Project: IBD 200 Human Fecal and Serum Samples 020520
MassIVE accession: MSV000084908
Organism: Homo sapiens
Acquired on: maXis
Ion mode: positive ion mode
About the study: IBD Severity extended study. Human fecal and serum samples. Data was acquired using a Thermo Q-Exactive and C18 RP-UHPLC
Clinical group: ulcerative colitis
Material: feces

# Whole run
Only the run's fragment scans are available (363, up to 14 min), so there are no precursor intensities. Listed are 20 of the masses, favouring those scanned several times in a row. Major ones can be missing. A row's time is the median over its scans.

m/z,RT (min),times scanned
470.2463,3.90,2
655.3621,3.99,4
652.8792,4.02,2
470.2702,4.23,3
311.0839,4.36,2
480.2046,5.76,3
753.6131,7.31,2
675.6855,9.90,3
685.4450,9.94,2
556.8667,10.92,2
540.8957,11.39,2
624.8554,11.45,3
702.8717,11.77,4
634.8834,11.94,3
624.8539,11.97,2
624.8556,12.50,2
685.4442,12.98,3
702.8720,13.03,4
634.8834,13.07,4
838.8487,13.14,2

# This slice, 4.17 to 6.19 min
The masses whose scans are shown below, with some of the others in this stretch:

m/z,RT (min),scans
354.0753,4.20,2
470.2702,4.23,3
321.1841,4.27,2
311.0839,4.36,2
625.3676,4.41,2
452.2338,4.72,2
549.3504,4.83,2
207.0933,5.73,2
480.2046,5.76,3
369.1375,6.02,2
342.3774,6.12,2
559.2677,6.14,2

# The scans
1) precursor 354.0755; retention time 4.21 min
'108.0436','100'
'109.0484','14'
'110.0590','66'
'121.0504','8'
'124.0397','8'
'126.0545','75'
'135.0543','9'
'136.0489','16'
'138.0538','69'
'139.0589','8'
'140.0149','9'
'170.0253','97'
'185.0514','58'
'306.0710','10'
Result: Likely 4'-O-Demethyl pantoprazole sulfide, COc1c(CSc2nc3ccc(OC(F)F)cc3[nH]2)[nH]ccc1=O (C15H13F2N3O3S, [M+H]+). Class: Benzimidazoles.
Structure candidates for C15H13F2N3O3S [M+H]+, most likely first:
0.83 4'-O-Demethyl pantoprazole sulfide, COc1c(CSc2nc3ccc(OC(F)F)cc3[nH]2)[nH]ccc1=O
0.17 other
Peaks:
138.0538 = C7H8NO2+
136.0489 = C6H6N3O+
135.0543 = C7H7N2O+
110.0590 = C6H8NO+

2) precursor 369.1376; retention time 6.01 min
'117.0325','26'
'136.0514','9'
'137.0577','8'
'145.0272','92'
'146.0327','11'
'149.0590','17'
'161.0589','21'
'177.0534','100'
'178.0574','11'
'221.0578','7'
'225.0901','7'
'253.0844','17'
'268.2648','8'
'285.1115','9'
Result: Likely curcumin, COc1cc(C=CC(=O)CC(=O)C=Cc2ccc(O)c(OC)c2)ccc1O (C21H20O6, [M+H]+). This scan alone may not settle the call.
Structure candidates for C21H20O6 [M+H]+, most likely first:
0.81 curcumin, COc1cc(C=CC(=O)CC(=O)C=Cc2ccc(O)c(OC)c2)ccc1O
0.19 other
Peaks:
285.1115 = C17H17O4+
253.0844 = C16H13O3+
225.0901 = C15H13O2+
221.0578 = C15H9O2+
177.0534 = C10H9O3+ feruloyl acylium
161.0589 = C10H9O2+
149.0590 = C9H9O2+
145.0272 = C9H5O2+
137.0577 = C8H9O2+
117.0325 = C8H5O+

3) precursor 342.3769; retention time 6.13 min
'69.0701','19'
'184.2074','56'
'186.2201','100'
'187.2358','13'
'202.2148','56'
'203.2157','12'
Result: C22H48NO+; most likely C22H48NO as [M]+. No structure assigned. This scan alone may not settle the call.
Structure candidates for C22H48NO [M]+, most likely first:
0.18 CCCCCCCCCC[N+](C)(C)CCCCCCCCCCO (in silico)
0.82 other
Peaks:
202.2148 = C12H28NO+
186.2201 = C12H28N+
184.2074 = C12H26N+
69.0701 = C5H9+

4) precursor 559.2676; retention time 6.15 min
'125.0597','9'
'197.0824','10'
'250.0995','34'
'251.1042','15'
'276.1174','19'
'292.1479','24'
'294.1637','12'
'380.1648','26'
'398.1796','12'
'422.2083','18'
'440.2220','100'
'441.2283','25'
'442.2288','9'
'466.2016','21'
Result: C33H36FN2O5+; most likely C33H35FN2O5 as [M+H]+. No structure assigned.
Peaks:
294.1637 = C20H21FN+
292.1479 = C20H19FN+
276.1174 = C19H15FN+

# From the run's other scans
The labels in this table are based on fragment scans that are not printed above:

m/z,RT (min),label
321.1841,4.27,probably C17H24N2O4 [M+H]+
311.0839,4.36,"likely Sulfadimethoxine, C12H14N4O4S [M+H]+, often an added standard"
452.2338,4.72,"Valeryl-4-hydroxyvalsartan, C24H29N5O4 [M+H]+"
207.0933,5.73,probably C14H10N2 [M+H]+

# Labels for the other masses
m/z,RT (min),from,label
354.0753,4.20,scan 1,"likely 4'-O-Demethyl pantoprazole sulfide, C15H13F2N3O3S [M+H]+"
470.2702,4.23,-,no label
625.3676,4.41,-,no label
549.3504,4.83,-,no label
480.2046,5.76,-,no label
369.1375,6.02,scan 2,"likely curcumin, C21H20O6 [M+H]+"
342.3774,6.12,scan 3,probably C22H48NO [M]+
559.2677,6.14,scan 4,probably C33H35FN2O5 [M+H]+